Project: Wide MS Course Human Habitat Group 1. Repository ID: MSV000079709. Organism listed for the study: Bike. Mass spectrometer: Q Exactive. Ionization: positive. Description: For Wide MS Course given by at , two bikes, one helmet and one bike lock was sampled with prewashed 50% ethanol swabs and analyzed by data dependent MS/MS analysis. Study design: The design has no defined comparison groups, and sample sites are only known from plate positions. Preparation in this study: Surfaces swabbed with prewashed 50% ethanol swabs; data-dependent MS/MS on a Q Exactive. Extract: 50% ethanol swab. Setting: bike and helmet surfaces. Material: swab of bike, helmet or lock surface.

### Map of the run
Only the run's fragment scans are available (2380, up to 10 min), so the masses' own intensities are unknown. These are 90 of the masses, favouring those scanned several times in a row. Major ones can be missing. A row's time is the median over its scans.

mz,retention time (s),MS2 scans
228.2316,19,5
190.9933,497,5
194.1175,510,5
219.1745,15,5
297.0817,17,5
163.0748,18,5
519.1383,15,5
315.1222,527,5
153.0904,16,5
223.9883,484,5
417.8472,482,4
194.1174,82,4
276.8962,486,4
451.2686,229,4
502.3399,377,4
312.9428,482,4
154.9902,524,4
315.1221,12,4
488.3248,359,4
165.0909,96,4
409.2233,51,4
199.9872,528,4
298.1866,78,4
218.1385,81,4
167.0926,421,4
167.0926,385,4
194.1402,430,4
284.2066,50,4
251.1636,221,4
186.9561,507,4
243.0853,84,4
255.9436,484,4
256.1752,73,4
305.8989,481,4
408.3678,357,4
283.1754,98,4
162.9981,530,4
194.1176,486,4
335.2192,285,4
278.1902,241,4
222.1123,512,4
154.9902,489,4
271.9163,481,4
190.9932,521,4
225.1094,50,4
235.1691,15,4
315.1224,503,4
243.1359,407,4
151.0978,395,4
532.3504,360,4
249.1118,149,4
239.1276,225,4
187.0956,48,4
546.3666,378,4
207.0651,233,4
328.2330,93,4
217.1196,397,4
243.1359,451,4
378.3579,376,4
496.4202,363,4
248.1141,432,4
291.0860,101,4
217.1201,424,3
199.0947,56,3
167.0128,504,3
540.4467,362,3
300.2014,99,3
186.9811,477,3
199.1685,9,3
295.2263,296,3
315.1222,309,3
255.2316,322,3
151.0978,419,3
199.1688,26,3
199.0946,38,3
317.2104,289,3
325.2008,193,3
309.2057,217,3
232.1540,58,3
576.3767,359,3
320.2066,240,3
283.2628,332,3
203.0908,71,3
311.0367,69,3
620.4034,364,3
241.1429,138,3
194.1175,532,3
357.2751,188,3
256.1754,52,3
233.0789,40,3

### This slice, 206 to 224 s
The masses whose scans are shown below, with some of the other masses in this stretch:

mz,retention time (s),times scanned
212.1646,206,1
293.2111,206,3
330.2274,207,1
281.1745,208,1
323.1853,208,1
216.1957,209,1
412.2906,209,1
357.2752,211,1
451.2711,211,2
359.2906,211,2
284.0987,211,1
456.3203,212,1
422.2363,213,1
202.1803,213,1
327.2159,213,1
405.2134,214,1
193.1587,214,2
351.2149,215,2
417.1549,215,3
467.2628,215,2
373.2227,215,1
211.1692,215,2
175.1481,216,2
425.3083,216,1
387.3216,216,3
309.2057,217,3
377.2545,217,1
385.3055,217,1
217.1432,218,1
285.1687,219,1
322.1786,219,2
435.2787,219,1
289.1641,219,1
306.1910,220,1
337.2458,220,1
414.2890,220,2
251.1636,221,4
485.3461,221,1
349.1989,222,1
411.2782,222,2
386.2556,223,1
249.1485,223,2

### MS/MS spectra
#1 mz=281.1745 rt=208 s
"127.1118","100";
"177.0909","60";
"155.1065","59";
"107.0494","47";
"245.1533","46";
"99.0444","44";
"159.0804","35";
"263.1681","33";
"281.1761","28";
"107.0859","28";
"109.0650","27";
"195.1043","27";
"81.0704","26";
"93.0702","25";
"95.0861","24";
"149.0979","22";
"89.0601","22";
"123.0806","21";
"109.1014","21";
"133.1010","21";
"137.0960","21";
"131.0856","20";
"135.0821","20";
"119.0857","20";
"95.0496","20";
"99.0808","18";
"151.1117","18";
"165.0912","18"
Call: Ion C16H25O4+, likely [M+H]+ of C16H24O4; structure open.
Assigned peaks: 81.0704 C6H9+; 93.0702 C7H9+; 95.0496 C6H7O+; 95.0861 C7H11+; 99.0444 C5H7O2+; 99.0808 C6H11O+; 107.0494 C7H7O+; 107.0859 C8H11+; 109.0650 C7H9O+; 109.1014 C8H13+; 119.0857 C9H11+; 123.0806 C8H11O+; 127.1118 C8H15O+; 131.0856 C10H11+; 133.1010 C10H13+; 137.0960 C9H13O+; 151.1117 C10H15O+; 155.1065 C9H15O2+; 165.0912 C10H13O2+; 177.0909 C11H13O2+; 245.1533 C16H21O2+; 281.1761 C16H25O4+ precursor

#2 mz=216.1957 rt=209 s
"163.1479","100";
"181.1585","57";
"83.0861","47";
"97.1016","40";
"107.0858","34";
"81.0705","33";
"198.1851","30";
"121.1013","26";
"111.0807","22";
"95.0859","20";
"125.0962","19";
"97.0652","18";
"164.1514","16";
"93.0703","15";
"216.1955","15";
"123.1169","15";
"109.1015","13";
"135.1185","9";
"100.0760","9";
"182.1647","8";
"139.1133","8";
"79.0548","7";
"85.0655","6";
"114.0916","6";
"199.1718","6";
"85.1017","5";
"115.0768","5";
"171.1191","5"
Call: Ion formula C12H26NO2+; adduct and structure open.
Assigned peaks: 79.0548 C6H7+; 81.0705 C6H9+; 83.0861 C6H11+; 85.0655 C5H9O+; 85.1017 C6H13+; 93.0703 C7H9+; 95.0859 C7H11+; 97.0652 C6H9O+; 97.1016 C7H13+; 100.0760 C5H10NO+; 107.0858 C8H11+; 109.1015 C8H13+; 111.0807 C7H11O+; 114.0916 C6H12NO+; 121.1013 C9H13+; 123.1169 C9H15+; 163.1479 C12H19+; 181.1585 C12H21O+; 198.1851 C12H24NO+; 216.1955 C12H26NO2+ precursor

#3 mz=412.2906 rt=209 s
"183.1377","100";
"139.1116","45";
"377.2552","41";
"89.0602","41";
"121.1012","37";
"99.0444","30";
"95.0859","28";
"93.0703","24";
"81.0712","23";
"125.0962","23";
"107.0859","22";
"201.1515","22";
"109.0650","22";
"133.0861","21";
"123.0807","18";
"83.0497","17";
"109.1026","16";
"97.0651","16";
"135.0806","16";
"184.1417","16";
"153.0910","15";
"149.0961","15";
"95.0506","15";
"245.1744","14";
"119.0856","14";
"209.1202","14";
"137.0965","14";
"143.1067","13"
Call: Best ion formula, uncertain: C19H42NO8+.
Assigned peaks: 83.0497 C5H7O+; 89.0602 C4H9O2+; 93.0703 C7H9+; 95.0859 C7H11+; 97.0651 C6H9O+; 99.0444 C5H7O2+; 107.0859 C8H11+; 109.0650 C7H9O+; 119.0856 C9H11+; 121.1012 C9H13+; 123.0807 C8H11O+; 125.0962 C8H13O+; 133.0861 C6H13O3+; 135.0806 C9H11O+; 137.0965 C9H13O+; 139.1116 C9H15O+; 143.1067 C8H15O2+; 149.0961 C10H13O+; 153.0910 C9H13O2+; 183.1377 C11H19O2+; 201.1515 C14H19N+•; 377.2552 C19H37O7+

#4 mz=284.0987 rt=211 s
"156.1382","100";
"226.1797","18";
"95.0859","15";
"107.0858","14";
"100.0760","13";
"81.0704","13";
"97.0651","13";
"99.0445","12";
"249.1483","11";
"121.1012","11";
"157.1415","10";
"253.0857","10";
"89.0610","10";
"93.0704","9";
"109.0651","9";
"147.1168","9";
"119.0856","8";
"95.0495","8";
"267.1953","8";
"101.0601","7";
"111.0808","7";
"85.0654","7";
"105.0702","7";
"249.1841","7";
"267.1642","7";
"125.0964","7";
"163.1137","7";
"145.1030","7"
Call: Low-mass fragments fit 121.1012 C9H13+, 81.0704 C6H9+.

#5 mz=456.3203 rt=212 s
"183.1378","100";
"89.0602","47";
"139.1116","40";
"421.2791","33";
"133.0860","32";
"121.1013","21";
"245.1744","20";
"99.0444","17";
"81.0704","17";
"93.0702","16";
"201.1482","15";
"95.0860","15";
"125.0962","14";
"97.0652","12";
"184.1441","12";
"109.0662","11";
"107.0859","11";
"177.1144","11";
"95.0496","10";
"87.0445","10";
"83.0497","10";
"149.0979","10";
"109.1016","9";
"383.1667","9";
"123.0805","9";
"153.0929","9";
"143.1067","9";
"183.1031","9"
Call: Low-mass fragments fit 143.1067 C8H15O2+, 133.0860 C6H13O3+, 125.0962 C8H13O+, 123.0805 C8H11O+, 121.1013 C9H13+, 109.1016 C8H13+, 107.0859 C8H11+, 99.0444 C5H7O2+, 97.0652 C6H9O+, 95.0860 C7H11+, 95.0496 C6H7O+, 93.0702 C7H9+, 89.0602 C4H9O2+, 87.0445 C4H7O2+, 83.0497 C5H7O+, 81.0704 C6H9+.

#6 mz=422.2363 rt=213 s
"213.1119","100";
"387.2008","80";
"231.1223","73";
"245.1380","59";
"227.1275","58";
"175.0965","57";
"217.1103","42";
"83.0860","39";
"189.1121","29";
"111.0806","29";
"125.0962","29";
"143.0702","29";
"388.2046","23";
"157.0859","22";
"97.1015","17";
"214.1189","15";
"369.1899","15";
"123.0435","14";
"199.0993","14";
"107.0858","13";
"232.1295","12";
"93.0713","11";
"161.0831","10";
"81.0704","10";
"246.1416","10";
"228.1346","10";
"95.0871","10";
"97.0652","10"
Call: Ion formula C19H36NO9+; adduct and structure open. Likely class: Glycerolipids.
Assigned peaks: 81.0704 C6H9+; 83.0860 C6H11+; 97.0652 C6H9O+; 97.1015 C7H13+; 107.0858 C8H11+; 111.0806 C7H11O+; 123.0435 C7H7O2+; 125.0962 C8H13O+; 143.0702 C7H11O3+; 157.0859 C8H13O3+; 161.0831 C10H11NO+•; 175.0965 C8H15O4+; 189.1121 C9H17O4+; 199.0993 C13H13NO+•; 213.1119 C11H17O4+; 217.1103 C13H15NO2+•; 227.1275 C12H19O4+; 231.1223 C11H19O5+; 245.1380 C12H21O5+; 369.1899 C19H29O7+; 387.2008 C19H31O8+

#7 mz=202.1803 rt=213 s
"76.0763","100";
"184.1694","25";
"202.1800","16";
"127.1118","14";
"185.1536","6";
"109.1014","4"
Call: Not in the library, but it fragments like Lauric isopropanolamide (CCCCCCCCCCCC(=O)NCC(C)O) offset by -56.0626 = -C4H8. 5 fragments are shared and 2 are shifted. So [M+H]+ of C11H23NO2. Probably C4H8 fewer (shorter chain); the site is not known. The link is tentative.
Assigned peaks: 76.0763 C3H10NO+; 109.1014 C8H13+; 127.1118 C8H15O+; 184.1694 C11H22NO+; 185.1536 C11H21O2+; 202.1800 C11H24NO2+ precursor

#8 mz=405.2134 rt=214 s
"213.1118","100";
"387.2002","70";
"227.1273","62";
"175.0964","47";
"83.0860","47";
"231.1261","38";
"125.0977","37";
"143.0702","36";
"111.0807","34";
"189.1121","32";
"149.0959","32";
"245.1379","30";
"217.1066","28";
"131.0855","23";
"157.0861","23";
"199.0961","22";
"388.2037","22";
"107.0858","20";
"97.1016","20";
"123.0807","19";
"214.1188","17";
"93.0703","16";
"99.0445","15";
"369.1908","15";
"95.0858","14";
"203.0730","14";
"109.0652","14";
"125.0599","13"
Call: Best ion formula, uncertain: C19H33O9+.
Assigned peaks: 83.0860 C6H11+; 93.0703 C7H9+; 95.0858 C7H11+; 97.1016 C7H13+; 99.0445 C5H7O2+; 107.0858 C8H11+; 109.0652 C7H9O+; 111.0807 C7H11O+; 123.0807 C8H11O+; 125.0599 C7H9O2+; 131.0855 C10H11+; 143.0702 C7H11O3+; 149.0959 C10H13O+; 157.0861 C8H13O3+; 175.0964 C8H15O4+; 189.1121 C9H17O4+; 199.0961 C10H15O4+; 213.1118 C11H17O4+; 217.1066 C10H17O5+; 227.1273 C12H19O4+; 245.1379 C12H21O5+; 369.1908 C19H29O7+

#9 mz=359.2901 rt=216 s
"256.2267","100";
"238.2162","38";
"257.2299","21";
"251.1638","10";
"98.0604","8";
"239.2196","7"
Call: Low-mass fragments fit 98.0604 C5H8NO+. Formula candidates: C19H39N2O4+ 0.43.

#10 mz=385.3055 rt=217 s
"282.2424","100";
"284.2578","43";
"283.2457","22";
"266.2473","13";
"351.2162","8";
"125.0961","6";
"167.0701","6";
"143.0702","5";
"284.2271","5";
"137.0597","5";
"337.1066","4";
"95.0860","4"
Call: Ion formula C21H41N2O4+; adduct and structure open.
Assigned peaks: 95.0860 C7H11+; 125.0961 C8H13O+; 137.0597 C8H9O2+; 143.0702 C7H11O3+; 167.0701 C9H11O3+; 266.2473 C17H32NO+; 282.2424 C17H32NO2+; 284.2578 C17H34NO2+

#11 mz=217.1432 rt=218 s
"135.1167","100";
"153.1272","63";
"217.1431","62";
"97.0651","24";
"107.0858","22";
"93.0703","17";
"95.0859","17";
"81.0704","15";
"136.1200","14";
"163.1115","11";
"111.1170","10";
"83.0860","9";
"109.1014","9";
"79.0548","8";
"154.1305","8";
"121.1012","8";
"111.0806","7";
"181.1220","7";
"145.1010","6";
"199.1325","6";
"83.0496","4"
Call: Ion formula C11H21O4+; adduct and structure open. Likely class: Fatty Acyls.
Assigned peaks: 79.0548 C6H7+; 81.0704 C6H9+; 83.0496 C5H7O+; 83.0860 C6H11+; 93.0703 C7H9+; 95.0859 C7H11+; 97.0651 C6H9O+; 107.0858 C8H11+; 109.1014 C8H13+; 111.0806 C7H11O+; 111.1170 C8H15+; 121.1012 C9H13+; 135.1167 C10H15+; 145.1010 C11H13+; 153.1272 C10H17O+; 163.1115 C11H15O+; 181.1220 C11H17O2+; 199.1325 C11H19O3+; 217.1431 C11H21O4+ precursor

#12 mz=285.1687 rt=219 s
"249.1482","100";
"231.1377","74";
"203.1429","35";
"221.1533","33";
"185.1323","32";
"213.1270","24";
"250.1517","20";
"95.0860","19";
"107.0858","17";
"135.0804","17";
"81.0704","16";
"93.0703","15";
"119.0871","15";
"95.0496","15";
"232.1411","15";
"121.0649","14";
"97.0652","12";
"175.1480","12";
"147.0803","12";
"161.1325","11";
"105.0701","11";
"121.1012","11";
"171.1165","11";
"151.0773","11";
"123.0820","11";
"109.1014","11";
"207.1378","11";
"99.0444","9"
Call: Ion C15H25O5+, likely [M+H]+ of C15H24O5; structure open.
Assigned peaks: 81.0704 C6H9+; 93.0703 C7H9+; 95.0496 C6H7O+; 95.0860 C7H11+; 97.0652 C6H9O+; 99.0444 C5H7O2+; 105.0701 C8H9+; 107.0858 C8H11+; 109.1014 C8H13+; 121.0649 C8H9O+; 121.1012 C9H13+; 135.0804 C9H11O+; 147.0803 C10H11O+; 161.1325 C12H17+; 171.1165 C13H15+; 175.1480 C13H19+; 185.1323 C14H17+; 203.1429 C14H19O+; 207.1378 C13H19O2+; 213.1270 C15H17O+; 221.1533 C14H21O2+; 231.1377 C15H19O2+; 249.1482 C15H21O3+

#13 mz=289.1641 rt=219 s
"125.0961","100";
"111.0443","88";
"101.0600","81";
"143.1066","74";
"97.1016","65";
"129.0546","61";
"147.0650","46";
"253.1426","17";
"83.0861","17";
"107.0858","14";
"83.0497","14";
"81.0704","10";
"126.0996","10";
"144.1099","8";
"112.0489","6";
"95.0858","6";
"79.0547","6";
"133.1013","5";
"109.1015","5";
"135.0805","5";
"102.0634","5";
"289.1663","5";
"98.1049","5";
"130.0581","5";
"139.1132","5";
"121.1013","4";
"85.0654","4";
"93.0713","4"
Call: Ion formula C14H25O6+; adduct and structure open.
Assigned peaks: 79.0547 C6H7+; 81.0704 C6H9+; 83.0497 C5H7O+; 83.0861 C6H11+; 85.0654 C5H9O+; 95.0858 C7H11+; 97.1016 C7H13+; 101.0600 C5H9O2+; 107.0858 C8H11+; 109.1015 C8H13+; 111.0443 C6H7O2+; 121.1013 C9H13+; 125.0961 C8H13O+; 129.0546 C6H9O3+; 133.1013 C10H13+; 135.0805 C9H11O+; 143.1066 C8H15O2+; 147.0650 C6H11O4+; 289.1663 C14H25O6+ precursor

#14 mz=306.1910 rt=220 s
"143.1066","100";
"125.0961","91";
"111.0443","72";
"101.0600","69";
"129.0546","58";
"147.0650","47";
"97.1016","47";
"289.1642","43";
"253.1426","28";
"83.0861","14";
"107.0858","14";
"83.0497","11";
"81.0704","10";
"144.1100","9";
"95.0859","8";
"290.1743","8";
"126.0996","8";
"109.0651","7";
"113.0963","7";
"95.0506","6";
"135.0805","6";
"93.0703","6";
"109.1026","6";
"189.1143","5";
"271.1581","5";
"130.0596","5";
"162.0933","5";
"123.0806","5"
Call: Ion formula C14H28NO6+; adduct and structure open.
Assigned peaks: 81.0704 C6H9+; 83.0497 C5H7O+; 83.0861 C6H11+; 93.0703 C7H9+; 95.0859 C7H11+; 97.1016 C7H13+; 101.0600 C5H9O2+; 107.0858 C8H11+; 109.0651 C7H9O+; 111.0443 C6H7O2+; 113.0963 C7H13O+; 123.0806 C8H11O+; 125.0961 C8H13O+; 129.0546 C6H9O3+; 135.0805 C9H11O+; 143.1066 C8H15O2+; 147.0650 C6H11O4+; 289.1642 C14H25O6+

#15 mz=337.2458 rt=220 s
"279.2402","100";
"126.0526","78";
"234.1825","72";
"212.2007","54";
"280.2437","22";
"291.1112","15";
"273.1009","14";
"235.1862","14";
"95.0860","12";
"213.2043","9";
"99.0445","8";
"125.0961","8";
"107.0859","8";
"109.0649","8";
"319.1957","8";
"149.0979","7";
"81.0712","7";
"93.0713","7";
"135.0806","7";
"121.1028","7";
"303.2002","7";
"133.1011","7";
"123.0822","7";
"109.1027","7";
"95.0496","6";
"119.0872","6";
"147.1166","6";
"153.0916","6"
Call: Low-mass fragments fit 135.0806 C9H11O+, 133.1011 C10H13+, 125.0961 C8H13O+, 109.0649 C7H9O+, 107.0859 C8H11+, 99.0445 C5H7O2+, 95.0860 C7H11+, 95.0496 C6H7O+.

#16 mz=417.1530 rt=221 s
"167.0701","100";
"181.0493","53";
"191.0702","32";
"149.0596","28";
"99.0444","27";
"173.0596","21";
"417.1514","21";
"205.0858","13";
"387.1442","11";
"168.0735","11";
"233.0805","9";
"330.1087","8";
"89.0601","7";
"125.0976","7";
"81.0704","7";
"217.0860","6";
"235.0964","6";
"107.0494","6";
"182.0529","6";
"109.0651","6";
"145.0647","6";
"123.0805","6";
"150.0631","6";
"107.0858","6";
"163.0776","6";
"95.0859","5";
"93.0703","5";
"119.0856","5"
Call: Ion formula C22H25O8+; adduct and structure open.
Assigned peaks: 81.0704 C6H9+; 89.0601 C4H9O2+; 93.0703 C7H9+; 95.0859 C7H11+; 99.0444 C5H7O2+; 107.0494 C7H7O+; 107.0858 C8H11+; 109.0651 C7H9O+; 119.0856 C9H11+; 123.0805 C8H11O+; 145.0647 C10H9O+; 149.0596 C9H9O2+; 167.0701 C9H11O3+; 173.0596 C11H9O2+; 181.0493 C9H9O4+; 191.0702 C11H11O3+; 205.0858 C12H13O3+; 217.0860 C13H13O3+; 233.0805 C13H13O4+; 235.0964 C13H15O4+; 387.1442 C21H23O7+; 417.1514 C22H25O8+ precursor

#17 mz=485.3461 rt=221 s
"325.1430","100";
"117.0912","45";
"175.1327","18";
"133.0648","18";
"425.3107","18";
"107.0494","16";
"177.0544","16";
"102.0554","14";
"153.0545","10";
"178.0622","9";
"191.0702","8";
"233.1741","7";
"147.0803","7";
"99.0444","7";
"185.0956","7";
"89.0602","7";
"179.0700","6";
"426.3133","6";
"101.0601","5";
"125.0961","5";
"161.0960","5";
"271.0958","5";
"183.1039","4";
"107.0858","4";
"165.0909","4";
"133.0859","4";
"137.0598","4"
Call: Low-mass fragments fit 153.0545 C8H9O3+, 117.0912 C6H13O2+, 107.0494 C7H7O+, 102.0554 C4H8NO2+, 99.0444 C5H7O2+, 89.0602 C4H9O2+.

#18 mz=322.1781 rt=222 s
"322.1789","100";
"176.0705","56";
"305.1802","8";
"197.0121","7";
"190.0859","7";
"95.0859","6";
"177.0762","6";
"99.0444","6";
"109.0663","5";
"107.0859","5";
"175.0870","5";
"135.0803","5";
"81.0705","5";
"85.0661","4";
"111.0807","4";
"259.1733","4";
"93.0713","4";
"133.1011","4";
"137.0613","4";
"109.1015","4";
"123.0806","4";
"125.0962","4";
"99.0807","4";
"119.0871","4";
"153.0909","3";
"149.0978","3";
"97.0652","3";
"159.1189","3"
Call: Low-mass fragments fit 135.0803 C9H11O+, 133.1011 C10H13+, 125.0962 C8H13O+, 123.0806 C8H11O+, 111.0807 C7H11O+, 109.1015 C8H13+, 107.0859 C8H11+, 99.0807 C6H11O+, 99.0444 C5H7O2+, 97.0652 C6H9O+, 95.0859 C7H11+, 81.0705 C6H9+.

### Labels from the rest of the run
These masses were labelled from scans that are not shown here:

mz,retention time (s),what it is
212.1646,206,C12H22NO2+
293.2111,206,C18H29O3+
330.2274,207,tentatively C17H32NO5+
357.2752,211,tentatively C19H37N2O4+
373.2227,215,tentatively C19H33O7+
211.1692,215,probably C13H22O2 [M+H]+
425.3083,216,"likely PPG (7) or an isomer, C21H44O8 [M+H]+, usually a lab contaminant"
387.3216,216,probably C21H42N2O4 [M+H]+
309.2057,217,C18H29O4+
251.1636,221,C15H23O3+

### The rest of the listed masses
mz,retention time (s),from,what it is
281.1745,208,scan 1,probably C16H24O4 [M+H]+
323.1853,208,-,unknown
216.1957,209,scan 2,C12H26NO2+
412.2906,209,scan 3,tentatively C19H42NO8+
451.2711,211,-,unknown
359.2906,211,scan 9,unknown
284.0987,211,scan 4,unknown
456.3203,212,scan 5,unknown
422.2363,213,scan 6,C19H36NO9+
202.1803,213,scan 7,probably C11H23NO2 [M+H]+
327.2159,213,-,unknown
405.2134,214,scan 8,tentatively C19H33O9+
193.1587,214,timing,probably [M+H-H2O]+ of the molecule that gives 211.1692 (C13H22O2)
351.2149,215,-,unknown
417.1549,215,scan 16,C22H25O8+
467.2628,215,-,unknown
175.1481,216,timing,probably [M+H-2H2O]+ of the molecule that gives 211.1692 (C13H22O2)
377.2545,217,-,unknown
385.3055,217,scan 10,C21H41N2O4+
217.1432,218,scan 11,C11H21O4+
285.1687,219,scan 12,probably C15H24O5 [M+H]+
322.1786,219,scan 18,unknown
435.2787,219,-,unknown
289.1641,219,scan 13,C14H25O6+
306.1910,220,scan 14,C14H28NO6+
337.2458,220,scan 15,unknown
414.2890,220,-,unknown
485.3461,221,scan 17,unknown
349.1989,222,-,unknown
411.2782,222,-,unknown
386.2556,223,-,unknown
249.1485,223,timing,probably [M+H-2H2O]+ of the molecule that gives 285.1687 (C15H24O5)

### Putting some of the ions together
- At 215 s, 3 masses probably come from one molecule, C13H22O2: 211.1692 [M+H]+, 193.1587 [M+H-H2O]+ and 175.1481 [M+H-2H2O]+.
- At 219 s, 2 masses probably come from one molecule, C15H24O5: 285.1687 [M+H]+ and 249.1485 [M+H-2H2O]+.